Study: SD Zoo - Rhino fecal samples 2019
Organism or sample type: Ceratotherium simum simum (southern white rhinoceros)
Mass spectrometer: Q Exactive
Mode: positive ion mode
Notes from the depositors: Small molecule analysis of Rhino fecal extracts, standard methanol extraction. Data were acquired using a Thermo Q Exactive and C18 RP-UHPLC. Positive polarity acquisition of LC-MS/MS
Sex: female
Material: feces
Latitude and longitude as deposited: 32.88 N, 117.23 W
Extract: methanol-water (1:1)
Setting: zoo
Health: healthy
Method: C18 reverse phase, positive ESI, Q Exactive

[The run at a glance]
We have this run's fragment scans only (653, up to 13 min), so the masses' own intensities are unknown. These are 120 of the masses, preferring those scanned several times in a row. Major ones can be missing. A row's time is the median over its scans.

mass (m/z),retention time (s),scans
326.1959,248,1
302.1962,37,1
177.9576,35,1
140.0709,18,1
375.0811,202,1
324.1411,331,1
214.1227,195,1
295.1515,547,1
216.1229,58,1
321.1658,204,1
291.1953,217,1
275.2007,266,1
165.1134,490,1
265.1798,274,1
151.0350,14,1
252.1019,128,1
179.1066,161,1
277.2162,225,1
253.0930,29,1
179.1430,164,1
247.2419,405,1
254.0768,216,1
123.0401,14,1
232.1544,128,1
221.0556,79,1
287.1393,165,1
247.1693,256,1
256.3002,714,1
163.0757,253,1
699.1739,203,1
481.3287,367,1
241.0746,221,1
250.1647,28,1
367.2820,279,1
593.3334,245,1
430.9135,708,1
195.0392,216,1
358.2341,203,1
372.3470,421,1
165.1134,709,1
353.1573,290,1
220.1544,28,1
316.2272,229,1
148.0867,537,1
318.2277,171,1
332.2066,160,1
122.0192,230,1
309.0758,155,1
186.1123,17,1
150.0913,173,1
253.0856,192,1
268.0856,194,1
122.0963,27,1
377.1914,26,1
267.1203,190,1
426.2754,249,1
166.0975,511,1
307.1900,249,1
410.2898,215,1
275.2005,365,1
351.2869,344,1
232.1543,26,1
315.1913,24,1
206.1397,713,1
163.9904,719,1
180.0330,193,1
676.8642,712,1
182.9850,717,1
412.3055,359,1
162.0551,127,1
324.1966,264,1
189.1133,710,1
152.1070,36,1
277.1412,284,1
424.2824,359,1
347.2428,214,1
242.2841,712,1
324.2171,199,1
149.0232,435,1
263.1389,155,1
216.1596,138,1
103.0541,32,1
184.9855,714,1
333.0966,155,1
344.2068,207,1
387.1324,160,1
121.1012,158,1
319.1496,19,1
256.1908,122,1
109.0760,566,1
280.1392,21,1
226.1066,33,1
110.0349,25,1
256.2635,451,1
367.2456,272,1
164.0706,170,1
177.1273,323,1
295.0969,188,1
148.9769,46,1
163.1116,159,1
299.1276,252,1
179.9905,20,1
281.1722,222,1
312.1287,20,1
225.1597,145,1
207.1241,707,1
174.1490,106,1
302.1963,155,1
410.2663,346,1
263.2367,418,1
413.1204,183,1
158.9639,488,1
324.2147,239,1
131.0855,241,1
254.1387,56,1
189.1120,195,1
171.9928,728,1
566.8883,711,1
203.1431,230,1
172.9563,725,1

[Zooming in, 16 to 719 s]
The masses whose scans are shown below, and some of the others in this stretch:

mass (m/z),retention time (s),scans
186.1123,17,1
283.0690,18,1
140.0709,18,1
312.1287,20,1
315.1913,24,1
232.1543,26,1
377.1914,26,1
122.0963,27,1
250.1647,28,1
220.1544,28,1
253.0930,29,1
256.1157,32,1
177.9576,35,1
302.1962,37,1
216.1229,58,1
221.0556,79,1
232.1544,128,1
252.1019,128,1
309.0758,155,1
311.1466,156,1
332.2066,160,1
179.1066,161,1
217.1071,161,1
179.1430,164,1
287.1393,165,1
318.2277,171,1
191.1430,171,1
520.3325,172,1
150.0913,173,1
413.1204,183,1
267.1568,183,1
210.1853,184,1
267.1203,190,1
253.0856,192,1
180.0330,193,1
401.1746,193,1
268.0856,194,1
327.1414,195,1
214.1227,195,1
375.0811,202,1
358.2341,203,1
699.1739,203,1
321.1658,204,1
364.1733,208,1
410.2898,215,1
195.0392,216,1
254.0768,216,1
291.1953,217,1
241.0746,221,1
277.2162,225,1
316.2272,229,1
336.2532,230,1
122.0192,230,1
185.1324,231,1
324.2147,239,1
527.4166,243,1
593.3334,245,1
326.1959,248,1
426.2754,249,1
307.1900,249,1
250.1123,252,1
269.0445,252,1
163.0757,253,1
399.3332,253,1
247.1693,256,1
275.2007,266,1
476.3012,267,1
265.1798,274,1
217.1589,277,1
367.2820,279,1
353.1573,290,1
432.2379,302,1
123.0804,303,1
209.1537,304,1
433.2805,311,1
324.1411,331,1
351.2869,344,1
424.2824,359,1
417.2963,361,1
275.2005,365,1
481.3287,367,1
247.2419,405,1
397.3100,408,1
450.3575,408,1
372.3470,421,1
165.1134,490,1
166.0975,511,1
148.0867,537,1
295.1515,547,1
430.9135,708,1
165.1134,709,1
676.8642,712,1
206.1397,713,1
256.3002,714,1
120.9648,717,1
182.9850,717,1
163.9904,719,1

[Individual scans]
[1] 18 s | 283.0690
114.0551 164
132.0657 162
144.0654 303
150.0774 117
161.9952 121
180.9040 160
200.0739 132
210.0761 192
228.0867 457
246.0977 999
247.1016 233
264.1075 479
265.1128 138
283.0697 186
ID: Fragments with one fitting formula: 150.0774 C6H8N5+, 144.0654 C6H10NO3+, 132.0657 C5H10NO3+, 114.0551 C5H8NO2+. No formula scored well. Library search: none.

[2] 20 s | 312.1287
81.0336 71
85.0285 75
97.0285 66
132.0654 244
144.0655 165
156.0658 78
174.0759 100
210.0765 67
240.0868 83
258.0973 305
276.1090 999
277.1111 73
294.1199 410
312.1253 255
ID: Likely formula C11H21NO9 ([M+H]+, ion C11H22NO9+).

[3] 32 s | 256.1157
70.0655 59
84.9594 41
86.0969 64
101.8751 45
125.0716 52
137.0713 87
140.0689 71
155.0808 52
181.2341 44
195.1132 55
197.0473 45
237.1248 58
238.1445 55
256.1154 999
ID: Tentative composition C10H19NNaO5+. Another ion of the same compound would help confirm this.

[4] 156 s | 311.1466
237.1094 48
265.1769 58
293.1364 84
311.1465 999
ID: Ion formula C14H24NaO6+; adduct and structure open.
Peak formulas, by exact mass: 237.1094 = C11H18NaO4+ (loss of C3H6O2); 293.1364 = C14H22NaO5+ (loss of H2O); 311.1465 = C14H24NaO6+ (precursor)

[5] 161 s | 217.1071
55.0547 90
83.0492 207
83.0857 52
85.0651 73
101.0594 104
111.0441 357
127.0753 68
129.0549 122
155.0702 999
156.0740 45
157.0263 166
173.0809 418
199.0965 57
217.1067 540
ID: Ion formula C10H17O5+; adduct and structure open.
Peak formulas, by exact mass: 55.0547 = C4H7+; 83.0492 = C5H7O+; 83.0857 = C6H11+; 85.0651 = C5H9O+; 101.0594 = C5H9O2+; 111.0441 = C6H7O2+; 127.0753 = C7H11O2+ (loss of C3H6O3); 129.0549 = C6H9O3+ (loss of C4H8O2); 155.0702 = C8H11O3+ (loss of C2H6O2); 173.0809 = C8H13O4+ (loss of C2H4O); 199.0965 = C10H15O4+ (loss of H2O); 217.1067 = C10H17O5+ (precursor)

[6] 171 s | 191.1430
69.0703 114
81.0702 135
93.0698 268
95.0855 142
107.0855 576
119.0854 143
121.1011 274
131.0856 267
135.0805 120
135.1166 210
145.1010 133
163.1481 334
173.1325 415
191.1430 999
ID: Level 3: related to the [M+H-2H2O]+ ion of Dihydrojasmonic Acid, CCCCCC1C(=O)CCC1CC(=O)O, with +CH2 (+14.0157 Da). (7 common, 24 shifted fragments) Ion formula C13H19O+. Suggests one more CH2 (methylated form or homolog). Treat the relationship as a lead only.
Peak formulas, by exact mass: 69.0703 = C5H9+; 81.0702 = C6H9+; 93.0698 = C7H9+ (loss of C6H10O); 95.0855 = C7H11+ (loss of C6H8O); 107.0855 = C8H11+ (loss of C5H8O); 119.0854 = C9H11+ (loss of C4H8O); 121.1011 = C9H13+ (loss of C4H6O); 131.0856 = C10H11+ (loss of C3H8O); 135.0805 = C9H11O+ (loss of C4H8); 135.1166 = C10H15+ (loss of C3H4O); 145.1010 = C11H13+ (loss of C2H6O); 163.1481 = C12H19+ (loss of CO); 173.1325 = C13H17+ (loss of H2O); 191.1430 = C13H19O+ (precursor)

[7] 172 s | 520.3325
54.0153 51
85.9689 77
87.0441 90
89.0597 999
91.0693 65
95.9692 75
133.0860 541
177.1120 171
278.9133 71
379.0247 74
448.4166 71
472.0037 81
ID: Best structure, with high confidence: undecaethylene glycol, OCCOCCOCCOCCOCCOCCOCCOCCOCCOCCOCCO (C22H46O12, [M+NH4]+).
Peak formulas, by exact mass: 87.0441 = C4H7O2+; 89.0597 = C4H9O2+ (piece *CCOCCO); 133.0860 = C6H13O3+ (piece *CCOCCOCCO); 177.1120 = C8H17O4+ (piece *CCOCCOCCOCCO)
Candidates for C22H46O12 [M+NH4]+, with the chance of each: undecaethylene glycol, OCCOCCOCCOCCOCCOCCOCCOCCOCCOCCOCCO (0.93); other (0.07)

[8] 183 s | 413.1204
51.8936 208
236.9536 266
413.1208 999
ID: Tentative composition C20H22NaO8+. This scan alone may not settle the call.

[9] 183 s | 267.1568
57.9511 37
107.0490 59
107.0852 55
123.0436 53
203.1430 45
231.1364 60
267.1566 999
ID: Likely formula C13H24O4 ([M+Na]+, ion C13H24NaO4+). Another ion of the same compound would help confirm this.
Peak formulas, by exact mass: 107.0490 = C7H7O+; 107.0852 = C8H11+; 123.0436 = C7H7O2+; 267.1566 = C13H24NaO4+ (precursor)

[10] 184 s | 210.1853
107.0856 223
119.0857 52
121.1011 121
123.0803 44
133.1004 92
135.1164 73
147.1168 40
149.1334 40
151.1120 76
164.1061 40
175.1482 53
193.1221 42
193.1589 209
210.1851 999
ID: Ion formula C13H24NO+; adduct and structure open.
Peak formulas, by exact mass: 107.0856 = C8H11+; 121.1011 = C9H13+ (loss of C4H11NO); 123.0803 = C8H11O+ (loss of C5H13N); 133.1004 = C10H13+; 135.1164 = C10H15+ (loss of C3H9NO); 147.1168 = C11H15+; 149.1334 = C11H17+ (loss of C2H7NO); 151.1120 = C10H15O+ (loss of C3H9N); 175.1482 = C13H19+ (loss of H2O + NH3); 193.1589 = C13H21O+ (loss of NH3); 210.1851 = C13H24NO+ (precursor)

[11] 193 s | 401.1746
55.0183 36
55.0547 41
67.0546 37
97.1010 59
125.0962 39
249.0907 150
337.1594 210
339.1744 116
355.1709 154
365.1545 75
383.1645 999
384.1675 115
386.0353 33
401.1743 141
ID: Level 4: C26H25O4+.
Peak formulas, by exact mass: 55.0547 = C4H7+; 97.1010 = C7H13+; 249.0907 = C17H13O2+; 337.1594 = C25H21O+ (loss of CH2O2 + H2O); 339.1744 = C25H23O+ (loss of CH2O3); 365.1545 = C26H21O2+ (loss of 2 H2O); 383.1645 = C26H23O3+ (loss of H2O); 401.1743 = C26H25O4+ (precursor)

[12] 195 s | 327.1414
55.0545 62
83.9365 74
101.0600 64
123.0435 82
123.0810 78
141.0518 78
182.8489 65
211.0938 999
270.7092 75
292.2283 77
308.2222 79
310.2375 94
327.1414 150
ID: Tentative composition C14H24NaO7+.
Peak formulas, by exact mass: 55.0545 = C4H7+; 101.0600 = C5H9O2+; 123.0435 = C7H7O2+; 123.0810 = C8H11O+; 141.0518 = C5H10NaO3+; 211.0938 = C9H16NaO4+; 327.1414 = C14H24NaO7+ (precursor)

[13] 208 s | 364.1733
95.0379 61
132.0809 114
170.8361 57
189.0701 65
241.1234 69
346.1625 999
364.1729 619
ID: Tentative composition C17H27NNaO6+.
Peak formulas, by exact mass: 132.0809 = C9H10N+; 189.0701 = C15H9+; 346.1625 = C17H25NNaO5+ (loss of H2O); 364.1729 = C17H27NNaO6+ (precursor)

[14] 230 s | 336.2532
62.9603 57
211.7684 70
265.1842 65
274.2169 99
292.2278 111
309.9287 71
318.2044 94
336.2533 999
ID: Ion formula C20H34NO3+; adduct and structure open.

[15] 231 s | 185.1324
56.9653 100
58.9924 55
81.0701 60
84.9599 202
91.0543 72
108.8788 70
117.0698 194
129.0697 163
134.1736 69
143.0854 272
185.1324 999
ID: Ion formula C14H17+; adduct and structure open.
Peak formulas, by exact mass: 81.0701 = C6H9+; 91.0543 = C7H7+ (loss of C7H10); 117.0698 = C9H9+ (loss of C5H8); 129.0697 = C10H9+ (loss of C4H8); 143.0854 = C11H11+ (loss of C3H6); 185.1324 = C14H17+ (precursor)

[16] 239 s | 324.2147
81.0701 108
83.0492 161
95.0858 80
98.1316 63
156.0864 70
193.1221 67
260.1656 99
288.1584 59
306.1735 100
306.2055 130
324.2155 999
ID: Tentative composition C16H31NNaO4+.

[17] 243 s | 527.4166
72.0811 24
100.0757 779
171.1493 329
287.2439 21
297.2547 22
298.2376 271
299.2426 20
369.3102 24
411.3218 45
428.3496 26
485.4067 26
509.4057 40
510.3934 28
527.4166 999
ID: Level 4: C28H54N4O5 | [M+H]+.
Peak formulas, by exact mass: 100.0757 = C5H10NO+; 171.1493 = C9H19N2O+; 298.2376 = C17H32NO3+; 411.3218 = C23H43N2O4+; 509.4057 = C28H53N4O4+ (loss of H2O); 527.4166 = C28H55N4O5+ (precursor)

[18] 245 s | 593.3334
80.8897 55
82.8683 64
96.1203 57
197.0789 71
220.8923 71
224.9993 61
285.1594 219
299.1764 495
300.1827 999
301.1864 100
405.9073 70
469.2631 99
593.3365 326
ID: Likely formula C33H44N4O6 ([M+H]+, ion C33H45N4O6+).
Peak formulas, by exact mass: 285.1594 = C17H21N2O2+; 299.1764 = C18H23N2O2+; 300.1827 = C18H24N2O2+•; 593.3365 = C33H45N4O6+ (precursor)
Candidates for C33H44N4O6 [M+H]+, with the chance of each: Urobilinogen, CCC1=C(C)C(Cc2[nH]c(Cc3[nH]c(CC4NC(=O)C(C)=C4CC)c(C)c3CCC(=O)O)c(CCC(=O)O)c2C)NC1=O (0.49); CCC=C(C)C(Cc1[nH]c(C=C2N=C(CC3NC(=O)C(C)=C3CC)C(C)=C2CCC(=O)O)c(CCC(=O)O)c1C)NC=O (0.04); other (0.47)

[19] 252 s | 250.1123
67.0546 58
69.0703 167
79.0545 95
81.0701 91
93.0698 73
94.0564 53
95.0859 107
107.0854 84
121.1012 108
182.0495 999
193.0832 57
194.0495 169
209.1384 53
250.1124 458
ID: Likely formula C11H15N5S ([M+H]+, ion C11H16N5S+).
Peak formulas, by exact mass: 67.0546 = C5H7+; 69.0703 = C5H9+; 79.0545 = C6H7+; 81.0701 = C6H9+; 93.0698 = C7H9+; 95.0859 = C7H11+; 107.0854 = C8H11+; 182.0495 = C6H8N5S+ (loss of C5H8); 194.0495 = C7H8N5S+ (loss of C4H8); 250.1124 = C11H16N5S+ (precursor)
Candidates for C11H15N5S [M+H]+, with the chance of each: N-(3-methylbut-2-enyl)-2-methylsulfanyl-7H-purin-6-amine, CSc1nc(NCC=C(C)C)c2[nH]cnc2n1 (0.52); other (0.48)

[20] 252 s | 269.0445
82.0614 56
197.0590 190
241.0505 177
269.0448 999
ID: Ion formula C15H9O5+; adduct and structure open.
Peak formulas, by exact mass: 197.0590 = C13H9O2+ (loss of C2O3); 241.0505 = C14H9O4+ (loss of CO); 269.0448 = C15H9O5+ (precursor)
Candidates for C15H8O5 [M+H]+, with the chance of each: 3,8-dihydroxy-[1]benzofuro[3,2-c]chromen-6-one, O=c1oc2cc(O)ccc2c2oc3ccc(O)cc3c12 (0.19); 4-formyloxy-9-oxofluorene-2-carboxylic acid, O=COc1cc(C(=O)O)cc2c1-c1ccccc1C2=O (0.05); other (0.76)

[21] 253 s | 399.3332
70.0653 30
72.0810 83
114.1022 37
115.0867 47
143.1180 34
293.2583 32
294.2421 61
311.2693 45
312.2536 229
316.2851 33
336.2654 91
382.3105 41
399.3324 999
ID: Likely formula C21H42N4O3 ([M+H]+, ion C21H43N4O3+).
Peak formulas, by exact mass: 70.0653 = C4H8N+; 72.0810 = C4H10N+; 114.1022 = C5H12N3+; 115.0867 = C5H11N2O+; 143.1180 = C7H15N2O+; 293.2583 = C18H33N2O+; 294.2421 = C18H32NO2+; 311.2693 = C18H35N2O2+ (loss of C3H8N2O); 312.2536 = C18H34NO3+ (loss of C3H9N3); 316.2851 = C18H38NO3+ (loss of C3H5N3); 336.2654 = C19H34N3O2+; 399.3324 = C21H43N4O3+ (precursor)

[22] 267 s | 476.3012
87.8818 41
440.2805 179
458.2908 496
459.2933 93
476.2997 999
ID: Likely formula C27H41NO6 ([M+H]+, ion C27H42NO6+).
Peak formulas, by exact mass: 440.2805 = C27H38NO4+ (loss of 2 H2O); 458.2908 = C27H40NO5+ (loss of H2O); 476.2997 = C27H42NO6+ (precursor)

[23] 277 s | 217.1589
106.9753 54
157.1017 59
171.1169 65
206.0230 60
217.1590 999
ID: Ion formula C15H21O+; adduct and structure open.
Peak formulas, by exact mass: 157.1017 = C12H13+ (loss of C3H8O); 171.1169 = C13H15+ (loss of C2H6O); 217.1590 = C15H21O+ (precursor)
Candidates for C15H20O [M+H]+, with the chance of each: 3,3-di(cyclopenta-1,3-dien-1-yl)pentan-1-ol, CCC(CCO)(C1=CC=CC1)C1=CC=CC1 (0.04); 2-[4-[(E)-but-2-enyl]-2,3-dihydro-1H-inden-1-yl]ethanol, CC=CCc1cccc2c1CCC2CCO (0.03); 4-ethyl-1,7-dimethylspiro[2H-indene-3,1'-cyclopropane]-1-ol, CCc1ccc(C)c2c1C1(CC1)CC2(C)O (0.03); other (0.90)

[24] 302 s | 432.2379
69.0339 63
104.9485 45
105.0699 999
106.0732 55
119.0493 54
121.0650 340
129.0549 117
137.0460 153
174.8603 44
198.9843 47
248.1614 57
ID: Likely formula C24H30O6 ([M+NH4]+, ion C24H34NO6+). This scan alone may not settle the call.
Peak formulas, by exact mass: 69.0339 = C4H5O+; 105.0699 = C8H9+; 119.0493 = C8H7O+; 121.0650 = C8H9O+; 129.0549 = C6H9O3+

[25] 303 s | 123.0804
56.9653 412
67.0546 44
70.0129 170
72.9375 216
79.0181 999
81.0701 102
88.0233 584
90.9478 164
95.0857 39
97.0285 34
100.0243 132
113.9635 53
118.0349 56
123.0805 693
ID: Likely formula C8H10O ([M+H]+, ion C8H11O+).

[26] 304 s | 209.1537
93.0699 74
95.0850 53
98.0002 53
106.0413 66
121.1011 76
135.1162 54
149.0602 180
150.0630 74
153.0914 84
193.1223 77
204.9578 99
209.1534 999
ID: Tentative composition C13H21O2+.
Peak formulas, by exact mass: 93.0699 = C7H9+; 95.0850 = C7H11+; 106.0413 = C7H6O+•; 121.1011 = C9H13+ (loss of C4H8O2); 135.1162 = C10H15+ (loss of C3H6O2); 153.0914 = C9H13O2+ (loss of C4H8); 193.1223 = C12H17O2+ (loss of CH4); 209.1534 = C13H21O2+ (precursor)
Candidates for C13H20O2 [M+H]+, with the chance of each: Carvyl propionate, C=C(C)C1CC=C(C)C(OC(=O)CC)C1 (0.17); other (0.83)

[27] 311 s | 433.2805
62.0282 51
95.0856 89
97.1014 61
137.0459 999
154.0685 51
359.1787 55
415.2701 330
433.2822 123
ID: Tentative composition C23H37N4O4+.
Peak formulas, by exact mass: 95.0856 = C7H11+; 97.1014 = C7H13+; 137.0459 = C5H5N4O+; 415.2701 = C23H35N4O3+ (loss of H2O); 433.2822 = C23H37N4O4+ (precursor)

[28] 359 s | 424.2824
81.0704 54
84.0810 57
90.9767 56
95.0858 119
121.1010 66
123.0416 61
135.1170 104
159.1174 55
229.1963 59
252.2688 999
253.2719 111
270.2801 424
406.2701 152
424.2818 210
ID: Likely formula C20H42NO6P ([M+H]+, ion C20H43NO6P+). Class: Glycerophospholipids.
Peak formulas, by exact mass: 81.0704 = C6H9+; 84.0810 = C5H10N+; 95.0858 = C7H11+; 121.1010 = C9H13+; 135.1170 = C10H15+; 159.1174 = C12H15+; 252.2688 = C17H34N+; 270.2801 = C17H36NO+; 424.2818 = C20H43NO6P+ (precursor)

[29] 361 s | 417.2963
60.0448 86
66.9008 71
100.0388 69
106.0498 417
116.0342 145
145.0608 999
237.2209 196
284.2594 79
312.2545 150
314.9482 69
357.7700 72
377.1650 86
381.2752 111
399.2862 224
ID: Likely formula C21H40N2O6 ([M+H]+, ion C21H41N2O6+).
Peak formulas, by exact mass: 60.0448 = C2H6NO+; 100.0388 = C4H6NO2+; 106.0498 = C3H8NO3+; 116.0342 = C4H6NO3+; 145.0608 = C5H9N2O3+; 237.2209 = C16H29O+; 284.2594 = C17H34NO2+; 381.2752 = C21H37N2O4+ (loss of 2 H2O); 399.2862 = C21H39N2O5+ (loss of H2O)
Candidates for C21H40N2O6 [M+H]+, with the chance of each: CCCCCCCCCCCCCC(O)CC(=O)NCC(=O)NC(CO)C(=O)O (in silico) (0.15); CC(C)CCCCCCCCCCC(O)CC(=O)NCC(=O)NC(CO)C(=O)O (in silico) (0.06); other (0.79)

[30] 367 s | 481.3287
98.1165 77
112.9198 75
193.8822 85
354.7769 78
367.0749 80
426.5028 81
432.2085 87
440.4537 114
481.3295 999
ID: Tentative composition C29H46NaO4+. Another ion of the same compound would help confirm this.

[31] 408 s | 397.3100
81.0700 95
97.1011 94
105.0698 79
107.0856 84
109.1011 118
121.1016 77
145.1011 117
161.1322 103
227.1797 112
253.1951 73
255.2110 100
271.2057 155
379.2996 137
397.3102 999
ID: Ion formula C27H41O2+; adduct and structure open.
Peak formulas, by exact mass: 81.0700 = C6H9+; 97.1011 = C7H13+; 105.0698 = C8H9+; 107.0856 = C8H11+; 109.1011 = C8H13+; 121.1016 = C9H13+; 145.1011 = C11H13+; 161.1322 = C12H17+; 227.1797 = C17H23+; 253.1951 = C19H25+; 255.2110 = C19H27+; 271.2057 = C19H27O+; 379.2996 = C27H39O+ (loss of H2O); 397.3102 = C27H41O2+ (precursor)

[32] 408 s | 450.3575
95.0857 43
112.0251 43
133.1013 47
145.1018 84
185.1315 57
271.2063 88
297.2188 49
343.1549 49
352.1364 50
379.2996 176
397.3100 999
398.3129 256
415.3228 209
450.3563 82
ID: Likely formula C27H44O4 ([M+NH4]+, ion C27H48NO4+).
Peak formulas, by exact mass: 95.0857 = C7H11+; 133.1013 = C10H13+; 145.1018 = C11H13+; 379.2996 = C27H39O+; 397.3100 = C27H41O2+ (loss of 2 H2O + NH3); 450.3563 = C27H48NO4+ (precursor)
Candidates for C27H44O4 [M+NH4]+, with the chance of each: 3beta,7alpha-Dihydroxy-5-cholestenoate, CC(CCCC(C)C1CCC2C3C(O)C=C4CC(O)CCC4(C)C3CCC12C)C(=O)O (0.24); CC12CCC3C(C(CCCCCCCC(=O)O)CC4CC(=O)CCC43C)C1CCC2O (0.05); other (0.71)

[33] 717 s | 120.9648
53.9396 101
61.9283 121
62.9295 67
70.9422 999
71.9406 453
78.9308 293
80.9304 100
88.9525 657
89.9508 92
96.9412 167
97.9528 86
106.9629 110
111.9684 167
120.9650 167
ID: Likely inorganic or metal-containing ion.

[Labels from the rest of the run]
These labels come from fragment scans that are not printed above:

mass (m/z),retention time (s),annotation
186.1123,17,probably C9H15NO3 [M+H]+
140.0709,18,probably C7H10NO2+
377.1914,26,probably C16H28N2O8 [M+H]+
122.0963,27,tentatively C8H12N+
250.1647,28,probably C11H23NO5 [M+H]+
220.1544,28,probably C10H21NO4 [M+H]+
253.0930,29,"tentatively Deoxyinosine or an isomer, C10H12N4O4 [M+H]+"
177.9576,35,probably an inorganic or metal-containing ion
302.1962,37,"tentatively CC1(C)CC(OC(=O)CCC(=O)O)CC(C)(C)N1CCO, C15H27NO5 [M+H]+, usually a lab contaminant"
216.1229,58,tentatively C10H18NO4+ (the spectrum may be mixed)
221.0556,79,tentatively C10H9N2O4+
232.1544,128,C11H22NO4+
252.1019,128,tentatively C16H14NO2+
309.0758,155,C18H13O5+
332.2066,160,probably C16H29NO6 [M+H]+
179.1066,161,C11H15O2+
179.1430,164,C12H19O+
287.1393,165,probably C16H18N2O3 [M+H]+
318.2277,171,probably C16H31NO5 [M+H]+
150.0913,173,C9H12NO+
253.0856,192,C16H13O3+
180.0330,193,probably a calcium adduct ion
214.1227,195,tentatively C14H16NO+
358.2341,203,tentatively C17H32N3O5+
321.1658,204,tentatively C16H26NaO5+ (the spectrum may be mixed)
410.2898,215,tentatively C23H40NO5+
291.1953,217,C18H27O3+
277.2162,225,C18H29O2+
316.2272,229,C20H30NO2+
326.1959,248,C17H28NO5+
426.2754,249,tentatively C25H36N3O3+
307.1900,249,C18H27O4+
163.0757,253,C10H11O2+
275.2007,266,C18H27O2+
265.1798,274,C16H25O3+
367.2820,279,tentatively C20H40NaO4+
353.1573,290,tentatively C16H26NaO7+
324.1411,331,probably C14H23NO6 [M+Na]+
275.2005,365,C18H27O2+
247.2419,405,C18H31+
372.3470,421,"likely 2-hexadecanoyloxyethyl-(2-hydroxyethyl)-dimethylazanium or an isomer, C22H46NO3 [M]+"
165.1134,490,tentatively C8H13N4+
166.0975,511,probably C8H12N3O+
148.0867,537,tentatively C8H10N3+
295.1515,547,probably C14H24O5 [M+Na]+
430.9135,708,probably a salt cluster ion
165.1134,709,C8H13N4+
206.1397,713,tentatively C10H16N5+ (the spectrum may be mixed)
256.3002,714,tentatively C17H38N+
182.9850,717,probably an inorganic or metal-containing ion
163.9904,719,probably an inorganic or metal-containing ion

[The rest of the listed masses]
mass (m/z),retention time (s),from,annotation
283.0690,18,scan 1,unknown
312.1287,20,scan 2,probably C11H21NO9 [M+H]+
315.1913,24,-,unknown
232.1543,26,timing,probably [M+H-H2O]+ of the molecule that gives 250.1647 (C11H23NO5)
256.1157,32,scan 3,tentatively C10H19NNaO5+
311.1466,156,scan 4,C14H24NaO6+
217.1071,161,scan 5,C10H17O5+
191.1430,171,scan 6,C13H19O+
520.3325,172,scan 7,"undecaethylene glycol, C22H46O12 [M+NH4]+, usually a lab contaminant"
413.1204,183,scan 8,tentatively C20H22NaO8+
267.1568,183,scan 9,probably C13H24O4 [M+Na]+
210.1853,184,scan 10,C13H24NO+
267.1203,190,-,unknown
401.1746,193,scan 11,C26H25O4+
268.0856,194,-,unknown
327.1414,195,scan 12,tentatively C14H24NaO7+
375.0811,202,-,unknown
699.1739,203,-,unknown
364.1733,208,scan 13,tentatively C17H27NNaO6+
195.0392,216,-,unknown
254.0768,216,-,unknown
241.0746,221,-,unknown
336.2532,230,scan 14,probably C20H34NO3+
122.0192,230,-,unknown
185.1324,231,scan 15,C14H17+
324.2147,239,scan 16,tentatively C16H31NNaO4+
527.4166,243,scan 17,probably C28H54N4O5 [M+H]+
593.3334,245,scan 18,probably C33H44N4O6 [M+H]+
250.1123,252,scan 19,probably C11H15N5S [M+H]+
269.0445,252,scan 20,C15H9O5+
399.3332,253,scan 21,probably C21H42N4O3 [M+H]+
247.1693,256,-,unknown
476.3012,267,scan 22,probably C27H41NO6 [M+H]+
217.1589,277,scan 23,C15H21O+
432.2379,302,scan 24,probably C24H30O6 [M+NH4]+
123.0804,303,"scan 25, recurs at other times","probably C8H10O [M+H]+ (perhaps background, or a peak's tail)"
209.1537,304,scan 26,tentatively C13H21O2+
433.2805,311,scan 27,tentatively C23H37N4O4+
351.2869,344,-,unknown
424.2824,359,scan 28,probably C20H42NO6P [M+H]+
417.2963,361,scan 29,probably C21H40N2O6 [M+H]+
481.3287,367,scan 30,tentatively C29H46NaO4+
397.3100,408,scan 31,C27H41O2+
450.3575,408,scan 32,probably C27H44O4 [M+NH4]+
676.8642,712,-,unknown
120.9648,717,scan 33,probably an inorganic or metal-containing ion

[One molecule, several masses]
- At 28 s, 2 masses probably come from one molecule, C11H23NO5: 250.1647 [M+H]+ and 232.1543 [M+H-H2O]+.